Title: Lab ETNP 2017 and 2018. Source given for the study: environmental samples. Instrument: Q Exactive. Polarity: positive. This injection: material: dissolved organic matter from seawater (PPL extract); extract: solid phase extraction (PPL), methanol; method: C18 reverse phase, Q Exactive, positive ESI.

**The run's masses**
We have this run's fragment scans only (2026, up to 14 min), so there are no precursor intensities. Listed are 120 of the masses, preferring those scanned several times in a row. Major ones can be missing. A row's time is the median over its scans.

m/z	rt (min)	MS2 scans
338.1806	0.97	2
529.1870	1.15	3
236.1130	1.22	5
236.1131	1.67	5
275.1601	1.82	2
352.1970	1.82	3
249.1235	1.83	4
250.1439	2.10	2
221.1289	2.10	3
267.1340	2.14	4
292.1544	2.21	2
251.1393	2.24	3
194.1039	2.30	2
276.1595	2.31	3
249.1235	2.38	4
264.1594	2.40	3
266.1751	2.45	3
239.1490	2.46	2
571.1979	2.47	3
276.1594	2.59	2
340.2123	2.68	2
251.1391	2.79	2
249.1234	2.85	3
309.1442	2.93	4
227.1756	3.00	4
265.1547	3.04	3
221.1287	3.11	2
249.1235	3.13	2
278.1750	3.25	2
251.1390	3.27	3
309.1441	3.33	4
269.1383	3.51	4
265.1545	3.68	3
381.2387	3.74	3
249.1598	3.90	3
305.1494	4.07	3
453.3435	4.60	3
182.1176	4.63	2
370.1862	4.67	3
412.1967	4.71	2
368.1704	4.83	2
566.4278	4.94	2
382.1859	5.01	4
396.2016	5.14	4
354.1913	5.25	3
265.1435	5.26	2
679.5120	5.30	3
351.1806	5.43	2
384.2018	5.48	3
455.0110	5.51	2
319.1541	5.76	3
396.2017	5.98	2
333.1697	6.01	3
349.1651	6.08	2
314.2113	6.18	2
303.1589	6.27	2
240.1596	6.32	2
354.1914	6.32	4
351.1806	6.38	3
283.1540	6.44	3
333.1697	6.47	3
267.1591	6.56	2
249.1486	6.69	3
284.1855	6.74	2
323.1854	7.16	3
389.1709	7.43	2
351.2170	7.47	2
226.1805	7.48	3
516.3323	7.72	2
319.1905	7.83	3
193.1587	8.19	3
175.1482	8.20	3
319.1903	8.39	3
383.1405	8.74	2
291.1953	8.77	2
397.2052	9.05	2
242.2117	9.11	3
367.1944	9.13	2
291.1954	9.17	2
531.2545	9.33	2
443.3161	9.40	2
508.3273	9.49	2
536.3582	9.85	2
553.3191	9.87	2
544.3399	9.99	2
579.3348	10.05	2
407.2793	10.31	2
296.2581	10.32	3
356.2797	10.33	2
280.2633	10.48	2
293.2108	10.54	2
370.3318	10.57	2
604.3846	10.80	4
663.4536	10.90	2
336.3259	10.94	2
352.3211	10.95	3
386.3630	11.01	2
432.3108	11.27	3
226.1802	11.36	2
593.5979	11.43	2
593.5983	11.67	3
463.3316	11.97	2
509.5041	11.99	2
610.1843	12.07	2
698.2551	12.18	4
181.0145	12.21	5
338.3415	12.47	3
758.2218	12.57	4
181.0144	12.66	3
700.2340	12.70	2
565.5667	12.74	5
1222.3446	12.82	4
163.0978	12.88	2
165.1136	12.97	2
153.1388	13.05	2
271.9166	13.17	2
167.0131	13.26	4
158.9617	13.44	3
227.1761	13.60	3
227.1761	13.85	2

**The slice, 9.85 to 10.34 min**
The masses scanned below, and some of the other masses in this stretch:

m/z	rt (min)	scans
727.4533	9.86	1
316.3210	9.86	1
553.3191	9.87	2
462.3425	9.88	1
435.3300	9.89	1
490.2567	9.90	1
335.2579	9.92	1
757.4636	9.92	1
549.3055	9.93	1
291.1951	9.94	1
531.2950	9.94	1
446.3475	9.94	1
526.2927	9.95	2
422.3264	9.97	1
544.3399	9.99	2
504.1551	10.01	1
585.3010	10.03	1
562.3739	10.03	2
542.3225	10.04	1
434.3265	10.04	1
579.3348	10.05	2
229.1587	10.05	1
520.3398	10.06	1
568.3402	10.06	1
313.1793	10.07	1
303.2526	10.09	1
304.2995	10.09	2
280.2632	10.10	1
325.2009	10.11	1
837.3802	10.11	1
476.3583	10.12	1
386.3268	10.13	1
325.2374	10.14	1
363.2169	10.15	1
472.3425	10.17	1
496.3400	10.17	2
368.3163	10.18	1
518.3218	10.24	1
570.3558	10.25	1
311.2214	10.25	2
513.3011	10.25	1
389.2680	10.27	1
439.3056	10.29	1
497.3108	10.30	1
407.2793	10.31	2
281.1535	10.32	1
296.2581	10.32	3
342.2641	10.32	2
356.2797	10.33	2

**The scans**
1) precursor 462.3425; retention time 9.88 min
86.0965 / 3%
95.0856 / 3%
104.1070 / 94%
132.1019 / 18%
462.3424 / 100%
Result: Composition C24H48NO7+; not identified further. Estimated probability 0.90.
Peaks:
104.1070 = C5H14NO+
132.1019 = C6H14NO2+
462.3424 = precursor

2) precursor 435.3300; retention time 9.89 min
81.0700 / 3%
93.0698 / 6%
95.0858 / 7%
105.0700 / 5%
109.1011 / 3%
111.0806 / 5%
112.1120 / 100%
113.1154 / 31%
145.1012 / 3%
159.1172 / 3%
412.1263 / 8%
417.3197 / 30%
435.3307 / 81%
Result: Best ion formula, uncertain: C26H44NO4+. The selected precursor is its M+1 isotope peak. Estimated probability 0.52.

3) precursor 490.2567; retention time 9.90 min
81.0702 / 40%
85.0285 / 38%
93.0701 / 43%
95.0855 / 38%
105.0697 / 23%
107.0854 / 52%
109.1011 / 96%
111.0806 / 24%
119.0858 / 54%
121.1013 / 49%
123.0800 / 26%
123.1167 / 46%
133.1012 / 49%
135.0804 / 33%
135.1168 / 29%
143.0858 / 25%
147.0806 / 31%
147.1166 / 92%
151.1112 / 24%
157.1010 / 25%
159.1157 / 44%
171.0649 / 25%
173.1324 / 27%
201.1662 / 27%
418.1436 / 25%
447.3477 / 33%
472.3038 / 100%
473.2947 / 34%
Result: By mass alone: 173.1324 C13H17+, 157.1010 C12H13+, 147.1166 C11H15+, 143.0858 C11H11+, 135.1168 C10H15+, 135.0804 C9H11O+, 123.1167 C9H15+, 123.0800 C8H11O+, 119.0858 C9H11+, 111.0806 C7H11O+, 109.1011 C8H13+, 107.0854 C8H11+, 105.0697 C8H9+, 95.0855 C7H11+, 93.0701 C7H9+, 85.0285 C4H5O2+, 81.0702 C6H9+.

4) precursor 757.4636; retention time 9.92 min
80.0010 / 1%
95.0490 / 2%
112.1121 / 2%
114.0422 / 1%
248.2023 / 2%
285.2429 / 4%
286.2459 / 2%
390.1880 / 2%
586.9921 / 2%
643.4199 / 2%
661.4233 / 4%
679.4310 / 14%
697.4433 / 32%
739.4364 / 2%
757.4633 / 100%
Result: Neutral losses: C2H4O2 to 697.4433. By mass alone: 112.1121 C7H14N+, 95.0490 C6H7O+.

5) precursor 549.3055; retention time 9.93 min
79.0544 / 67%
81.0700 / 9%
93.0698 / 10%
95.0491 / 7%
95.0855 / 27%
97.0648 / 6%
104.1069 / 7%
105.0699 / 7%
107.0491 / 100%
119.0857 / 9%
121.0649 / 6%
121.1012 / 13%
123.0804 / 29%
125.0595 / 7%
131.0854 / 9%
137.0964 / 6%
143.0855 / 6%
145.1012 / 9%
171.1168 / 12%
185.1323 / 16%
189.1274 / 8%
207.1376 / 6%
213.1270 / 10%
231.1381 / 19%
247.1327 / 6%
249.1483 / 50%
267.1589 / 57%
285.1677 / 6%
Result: C30H45O9+; most likely C30H44O9 as [M+H]+. No structure assigned. Estimated probability 0.90.
Peaks:
79.0544 = C6H7+
81.0700 = C6H9+
93.0698 = C7H9+
95.0491 = C6H7O+
95.0855 = C7H11+
97.0648 = C6H9O+
105.0699 = C8H9+
107.0491 = C7H7O+
119.0857 = C9H11+
121.0649 = C8H9O+
123.0804 = C8H11O+
125.0595 = C7H9O2+
131.0854 = C10H11+
137.0964 = C9H13O+
143.0855 = C11H11+
171.1168 = C13H15+
185.1323 = C14H17+
189.1274 = C13H17O+
207.1376 = C13H19O2+
213.1270 = C15H17O+
231.1381 = C15H19O2+
247.1327 = C15H19O3+
249.1483 = C15H21O3+
267.1589 = C15H23O4+

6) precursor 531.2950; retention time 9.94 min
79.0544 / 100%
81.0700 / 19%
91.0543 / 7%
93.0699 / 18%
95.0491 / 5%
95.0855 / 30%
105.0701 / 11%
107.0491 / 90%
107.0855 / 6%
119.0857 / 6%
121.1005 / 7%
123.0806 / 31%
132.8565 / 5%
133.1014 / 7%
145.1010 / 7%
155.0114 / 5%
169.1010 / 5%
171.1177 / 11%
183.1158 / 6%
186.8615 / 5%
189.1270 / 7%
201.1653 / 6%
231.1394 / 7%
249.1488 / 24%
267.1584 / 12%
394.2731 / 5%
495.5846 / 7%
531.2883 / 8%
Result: Appears at about the same time as scan 5, and together they fit one molecule, C30H44O9, as [M+H]+ there and [M+H-H2O]+ here. That would make the ion C30H43O8+.
Peaks:
79.0544 = C6H7+
81.0700 = C6H9+
91.0543 = C7H7+
93.0699 = C7H9+
95.0491 = C6H7O+
95.0855 = C7H11+
105.0701 = C8H9+
107.0491 = C7H7O+
107.0855 = C8H11+
119.0857 = C9H11+
123.0806 = C8H11O+
169.1010 = C13H13+
171.1177 = C13H15+
189.1270 = C13H17O+
249.1488 = C15H21O3+
267.1584 = C15H23O4+

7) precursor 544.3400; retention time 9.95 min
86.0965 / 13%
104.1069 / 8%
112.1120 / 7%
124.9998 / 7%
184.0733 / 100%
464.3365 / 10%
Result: lysophosphatidylcholine; LPC 20:4; C28H50NO7P; [M+H]+.
Peaks:
86.0965 = C5H12N+
104.1069 = C5H14NO+
112.1120 = C7H14N+
124.9998 = C2H6O4P+
184.0733 = C5H15NO4P+

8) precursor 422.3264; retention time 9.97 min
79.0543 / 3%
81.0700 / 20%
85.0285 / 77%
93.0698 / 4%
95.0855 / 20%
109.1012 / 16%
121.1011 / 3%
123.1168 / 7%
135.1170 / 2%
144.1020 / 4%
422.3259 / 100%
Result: Composition C25H44NO4+; not identified further. Estimated probability 1.00.
Peaks:
81.0700 = C6H9+
85.0285 = C4H5O2+
93.0698 = C7H9+
95.0855 = C7H11+
109.1012 = C8H13+
123.1168 = C9H15+
144.1020 = C7H14NO2+
422.3259 = precursor

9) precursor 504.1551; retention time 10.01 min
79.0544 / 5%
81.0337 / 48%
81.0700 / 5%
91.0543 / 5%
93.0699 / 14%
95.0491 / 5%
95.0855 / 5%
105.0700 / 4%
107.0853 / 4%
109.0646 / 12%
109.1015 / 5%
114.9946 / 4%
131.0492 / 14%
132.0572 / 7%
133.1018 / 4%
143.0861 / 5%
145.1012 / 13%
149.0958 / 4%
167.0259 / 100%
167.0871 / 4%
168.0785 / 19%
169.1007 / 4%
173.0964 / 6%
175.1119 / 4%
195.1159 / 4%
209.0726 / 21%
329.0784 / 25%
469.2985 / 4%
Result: By mass alone: 143.0861 C11H11+, 109.1015 C8H13+, 109.0646 C7H9O+, 95.0491 C6H7O+, 93.0699 C7H9+, 91.0543 C7H7+, 81.0700 C6H9+, 81.0337 C5H5O+.

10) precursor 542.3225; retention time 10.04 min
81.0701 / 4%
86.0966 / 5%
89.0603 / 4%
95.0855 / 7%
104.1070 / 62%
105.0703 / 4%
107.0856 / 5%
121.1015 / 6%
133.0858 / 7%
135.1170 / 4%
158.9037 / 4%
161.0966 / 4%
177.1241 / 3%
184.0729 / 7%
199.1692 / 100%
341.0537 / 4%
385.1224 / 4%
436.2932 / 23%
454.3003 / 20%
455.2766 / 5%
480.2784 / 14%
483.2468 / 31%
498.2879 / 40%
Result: C26H50NNaO7P+; most likely C26H50NO7P as [M+Na]+. No structure assigned. Estimated probability 0.89. Likely class: Glycerophospholipids. This scan alone may not settle the call.
Peaks:
81.0701 = C6H9+
86.0966 = C5H12N+
95.0855 = C7H11+
104.1070 = C5H14NO+
107.0856 = C8H11+
199.1692 = C12H23O2+
483.2468 = C23H41NaO7P+ loss of C3H9N

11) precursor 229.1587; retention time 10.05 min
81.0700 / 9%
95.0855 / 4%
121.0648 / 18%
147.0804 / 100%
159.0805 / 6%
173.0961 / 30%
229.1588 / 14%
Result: Composition C16H21O+; not identified further. Estimated probability 1.00.
Peaks:
81.0700 = C6H9+
121.0648 = C8H9O+
147.0804 = C10H11O+ loss of C6H10
159.0805 = C11H11O+ loss of C5H10
173.0961 = C12H13O+ loss of C4H8
229.1588 = precursor

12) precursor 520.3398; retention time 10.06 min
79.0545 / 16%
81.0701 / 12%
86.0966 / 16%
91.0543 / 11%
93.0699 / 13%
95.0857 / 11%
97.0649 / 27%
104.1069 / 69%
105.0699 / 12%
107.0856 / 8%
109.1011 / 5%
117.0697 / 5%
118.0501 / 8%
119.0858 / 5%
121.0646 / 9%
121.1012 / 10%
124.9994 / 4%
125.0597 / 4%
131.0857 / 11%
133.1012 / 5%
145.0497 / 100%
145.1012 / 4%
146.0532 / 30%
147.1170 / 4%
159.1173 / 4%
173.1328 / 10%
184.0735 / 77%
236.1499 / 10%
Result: Appears at about the same time as scan 10, and the two masses fit one molecule, C26H50NO7P, as [M+Na]+ there and [M+H]+ here. Lipid: LPC 18:2 (C26H50NO7P, [M+H]+).
Peaks:
79.0545 = C6H7+
81.0701 = C6H9+
86.0966 = C5H12N+
91.0543 = C7H7+
93.0699 = C7H9+
95.0857 = C7H11+
97.0649 = C6H9O+
104.1069 = C5H14NO+
105.0699 = C8H9+
107.0856 = C8H11+
109.1011 = C8H13+
117.0697 = C9H9+
118.0501 = C4H8NO3+
119.0858 = C9H11+
121.0646 = C8H9O+
124.9994 = C2H6O4P+
131.0857 = C10H11+
145.0497 = C6H9O4+
173.1328 = C13H17+
184.0735 = C5H15NO4P+

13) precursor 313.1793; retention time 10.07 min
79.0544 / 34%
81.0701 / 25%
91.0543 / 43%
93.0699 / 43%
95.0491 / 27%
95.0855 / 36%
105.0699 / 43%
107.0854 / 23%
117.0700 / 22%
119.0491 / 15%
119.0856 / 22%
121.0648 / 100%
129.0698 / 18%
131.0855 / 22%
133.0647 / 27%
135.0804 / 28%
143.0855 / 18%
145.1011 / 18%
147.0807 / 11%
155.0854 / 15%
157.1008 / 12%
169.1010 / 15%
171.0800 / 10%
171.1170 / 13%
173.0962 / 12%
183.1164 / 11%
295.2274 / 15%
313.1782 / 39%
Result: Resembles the [M+H]+ spectrum of Plomestane (C#CCC12CCC(=O)C=C1CCC1C3CCC(=O)C3(C)CCC12, m/z 311.2006); the precursor differs by +O -CH2. Ion C20H25O3+, neutral C20H24O3. The formula is firmer than the structure.
Peaks:
79.0544 = C6H7+
81.0701 = C6H9+
91.0543 = C7H7+
93.0699 = C7H9+
95.0491 = C6H7O+
95.0855 = C7H11+
105.0699 = C8H9+
107.0854 = C8H11+
117.0700 = C9H9+
119.0491 = C8H7O+
119.0856 = C9H11+
121.0648 = C8H9O+
129.0698 = C10H9+
131.0855 = C10H11+
133.0647 = C9H9O+
135.0804 = C9H11O+
143.0855 = C11H11+
147.0807 = C10H11O+
155.0854 = C12H11+
157.1008 = C12H13+
169.1010 = C13H13+
171.0800 = C12H11O+
171.1170 = C13H15+
173.0962 = C12H13O+
183.1164 = C14H15+
313.1782 = precursor

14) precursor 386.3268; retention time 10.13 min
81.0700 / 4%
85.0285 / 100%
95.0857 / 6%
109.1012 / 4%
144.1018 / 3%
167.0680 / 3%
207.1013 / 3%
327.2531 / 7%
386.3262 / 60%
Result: Level 3: CAR 15:0 | C22H43NO4 | [M+H]+.
Peaks:
81.0700 = C6H9+
85.0285 = C4H5O2+
95.0857 = C7H11+
327.2531 = C19H35O4+ loss of C3H9N
386.3262 = precursor

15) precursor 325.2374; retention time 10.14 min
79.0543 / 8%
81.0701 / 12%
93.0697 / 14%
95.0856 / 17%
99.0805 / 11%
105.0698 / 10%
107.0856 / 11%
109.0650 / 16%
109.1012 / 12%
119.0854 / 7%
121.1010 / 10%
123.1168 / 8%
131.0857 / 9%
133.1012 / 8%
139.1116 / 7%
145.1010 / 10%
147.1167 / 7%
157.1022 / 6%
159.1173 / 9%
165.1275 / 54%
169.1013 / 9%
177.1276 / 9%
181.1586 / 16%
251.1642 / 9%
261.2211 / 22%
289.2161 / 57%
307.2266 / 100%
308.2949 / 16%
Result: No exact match. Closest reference: FA 18:2;O ([M+H]+ 297.2424), shifted by +27.9949 (+CO). Formula C19H32O4, [M+H]+. Treat the relationship as a lead only.
Peaks:
79.0543 = C6H7+
81.0701 = C6H9+
93.0697 = C7H9+
95.0856 = C7H11+
99.0805 = C6H11O+
105.0698 = C8H9+
107.0856 = C8H11+
109.0650 = C7H9O+
109.1012 = C8H13+
119.0854 = C9H11+
123.1168 = C9H15+
131.0857 = C10H11+
139.1116 = C9H15O+
147.1167 = C11H15+
159.1173 = C12H15+
165.1275 = C11H17O+
177.1276 = C12H17O+
181.1586 = C12H21O+
251.1642 = C15H23O3+ loss of C4H10O
261.2211 = C18H29O+ loss of CH2O2 + H2O
289.2161 = C19H29O2+ loss of 2 H2O
307.2266 = C19H31O3+ loss of H2O

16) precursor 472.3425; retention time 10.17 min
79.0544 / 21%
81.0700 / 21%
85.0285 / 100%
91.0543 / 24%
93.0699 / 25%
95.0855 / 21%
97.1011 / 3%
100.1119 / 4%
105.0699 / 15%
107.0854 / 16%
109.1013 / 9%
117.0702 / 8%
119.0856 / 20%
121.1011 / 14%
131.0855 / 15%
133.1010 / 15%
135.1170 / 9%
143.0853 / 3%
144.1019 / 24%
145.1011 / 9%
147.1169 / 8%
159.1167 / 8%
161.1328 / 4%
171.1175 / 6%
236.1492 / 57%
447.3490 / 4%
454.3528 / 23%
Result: Composition C29H46NO4+; not identified further. Estimated probability 1.00.
Peaks:
79.0544 = C6H7+
81.0700 = C6H9+
85.0285 = C4H5O2+
91.0543 = C7H7+
93.0699 = C7H9+
95.0855 = C7H11+
105.0699 = C8H9+
107.0854 = C8H11+
109.1013 = C8H13+
117.0702 = C9H9+
119.0856 = C9H11+
131.0855 = C10H11+
135.1170 = C10H15+
144.1019 = C7H14NO2+
147.1169 = C11H15+
159.1167 = C12H15+
171.1175 = C13H15+

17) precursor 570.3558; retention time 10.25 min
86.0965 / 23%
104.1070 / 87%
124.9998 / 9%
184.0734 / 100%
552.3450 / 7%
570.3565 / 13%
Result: Lipid: LPC 22:5 (C30H52NO7P, [M+H]+).
Peaks:
86.0965 = C5H12N+
104.1070 = C5H14NO+
124.9998 = C2H6O4P+
184.0734 = C5H15NO4P+
552.3450 = C30H51NO6P+ loss of H2O
570.3565 = precursor

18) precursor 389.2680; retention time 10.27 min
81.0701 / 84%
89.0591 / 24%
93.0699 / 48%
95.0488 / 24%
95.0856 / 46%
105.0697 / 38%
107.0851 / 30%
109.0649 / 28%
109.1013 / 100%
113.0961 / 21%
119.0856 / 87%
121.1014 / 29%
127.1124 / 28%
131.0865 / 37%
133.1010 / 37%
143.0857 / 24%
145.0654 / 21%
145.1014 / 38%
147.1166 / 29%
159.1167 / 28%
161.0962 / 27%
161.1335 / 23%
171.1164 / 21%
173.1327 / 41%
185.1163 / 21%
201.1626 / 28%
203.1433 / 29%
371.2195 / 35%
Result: Best ion formula, uncertain: C24H37O4+. Estimated probability 0.80.
Peaks:
81.0701 = C6H9+
93.0699 = C7H9+
95.0488 = C6H7O+
95.0856 = C7H11+
105.0697 = C8H9+
107.0851 = C8H11+
109.0649 = C7H9O+
109.1013 = C8H13+
113.0961 = C7H13O+
119.0856 = C9H11+
127.1124 = C8H15O+
131.0865 = C10H11+
143.0857 = C11H11+
145.0654 = C10H9O+
147.1166 = C11H15+
159.1167 = C12H15+
161.0962 = C11H13O+
171.1164 = C13H15+
173.1327 = C13H17+
185.1163 = C10H17O3+
203.1433 = C14H19O+

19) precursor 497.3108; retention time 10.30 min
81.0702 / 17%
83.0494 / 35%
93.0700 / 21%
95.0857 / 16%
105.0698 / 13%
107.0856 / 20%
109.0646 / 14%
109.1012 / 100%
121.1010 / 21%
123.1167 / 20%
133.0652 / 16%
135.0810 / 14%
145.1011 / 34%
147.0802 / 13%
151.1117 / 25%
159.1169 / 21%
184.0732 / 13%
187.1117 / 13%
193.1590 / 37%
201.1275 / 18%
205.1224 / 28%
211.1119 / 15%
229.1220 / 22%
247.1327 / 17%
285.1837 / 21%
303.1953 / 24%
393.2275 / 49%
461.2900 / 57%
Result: Composition C27H45O8+; not identified further. Estimated probability 0.98.
Peaks:
81.0702 = C6H9+
83.0494 = C5H7O+
93.0700 = C7H9+
95.0857 = C7H11+
105.0698 = C8H9+
107.0856 = C8H11+
109.0646 = C7H9O+
109.1012 = C8H13+
123.1167 = C9H15+
133.0652 = C9H9O+
135.0810 = C9H11O+
147.0802 = C10H11O+
151.1117 = C10H15O+
159.1169 = C12H15+
187.1117 = C13H15O+
193.1590 = C13H21O+
201.1275 = C14H17O+
205.1224 = C13H17O2+
211.1119 = C15H15O+
229.1220 = C15H17O2+
247.1327 = C15H19O3+
303.1953 = C19H27O3+
393.2275 = C22H33O6+
461.2900 = C27H41O6+ loss of 2 H2O

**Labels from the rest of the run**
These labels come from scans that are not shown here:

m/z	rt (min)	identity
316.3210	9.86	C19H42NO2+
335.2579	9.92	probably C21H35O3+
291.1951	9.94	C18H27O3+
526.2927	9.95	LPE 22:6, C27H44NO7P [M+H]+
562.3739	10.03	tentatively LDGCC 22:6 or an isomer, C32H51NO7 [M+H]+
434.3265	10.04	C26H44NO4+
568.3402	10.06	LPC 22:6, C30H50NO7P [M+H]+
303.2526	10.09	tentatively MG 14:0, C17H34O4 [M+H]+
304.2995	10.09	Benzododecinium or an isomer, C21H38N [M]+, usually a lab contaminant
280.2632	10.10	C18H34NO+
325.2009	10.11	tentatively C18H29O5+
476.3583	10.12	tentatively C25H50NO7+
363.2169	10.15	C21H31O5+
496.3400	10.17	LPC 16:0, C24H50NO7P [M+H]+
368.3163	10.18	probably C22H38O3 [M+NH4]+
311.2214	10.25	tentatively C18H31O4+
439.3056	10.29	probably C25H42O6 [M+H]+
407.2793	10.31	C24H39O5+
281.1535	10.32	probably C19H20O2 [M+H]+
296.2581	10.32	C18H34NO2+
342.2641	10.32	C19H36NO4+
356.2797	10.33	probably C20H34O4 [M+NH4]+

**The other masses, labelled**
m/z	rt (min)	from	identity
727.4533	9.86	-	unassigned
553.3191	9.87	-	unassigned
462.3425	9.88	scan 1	C24H48NO7+
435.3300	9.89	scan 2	perhaps an isotope peak of C26H44NO4+
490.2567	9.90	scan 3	unassigned
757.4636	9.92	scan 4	unassigned
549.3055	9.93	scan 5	probably C30H44O9 [M+H]+
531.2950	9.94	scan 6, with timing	probably [M+H-H2O]+ of the molecule that gives 549.3055 (C30H44O9)
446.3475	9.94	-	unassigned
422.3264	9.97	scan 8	C25H44NO4+
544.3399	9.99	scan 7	LPC 20:4, C28H50NO7P [M+H]+
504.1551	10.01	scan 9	unassigned
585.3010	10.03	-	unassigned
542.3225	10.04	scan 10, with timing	probably [M+Na]+ of the molecule that gives 520.3398 (LPC 18:2)
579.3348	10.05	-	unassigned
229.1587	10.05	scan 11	C16H21O+
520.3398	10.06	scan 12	LPC 18:2, C26H50NO7P [M+H]+
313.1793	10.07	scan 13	probably C20H24O3 [M+H]+
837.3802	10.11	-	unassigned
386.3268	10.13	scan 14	CAR 15:0, C22H43NO4 [M+H]+
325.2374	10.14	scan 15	probably C19H32O4 [M+H]+
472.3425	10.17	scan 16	C29H46NO4+
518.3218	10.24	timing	probably [M+Na]+ of the molecule that gives 496.3400 (LPC 16:0)
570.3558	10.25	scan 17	LPC 22:5, C30H52NO7P [M+H]+
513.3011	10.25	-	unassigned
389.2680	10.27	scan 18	tentatively C24H37O4+
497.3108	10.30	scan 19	C27H45O8+

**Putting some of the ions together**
- At 9.93 min, 2 masses probably come from one molecule, C30H44O9: 549.3055 [M+H]+ and 531.2950 [M+H-H2O]+.
- At 10.06 min, 2 masses probably come from one molecule, LPC 18:2 (C26H50NO7P): 520.3398 [M+H]+ and 542.3225 [M+Na]+.
- At 10.17 min, 2 masses probably come from one molecule, LPC 16:0 (C24H50NO7P): 496.3400 [M+H]+ and 518.3218 [M+Na]+.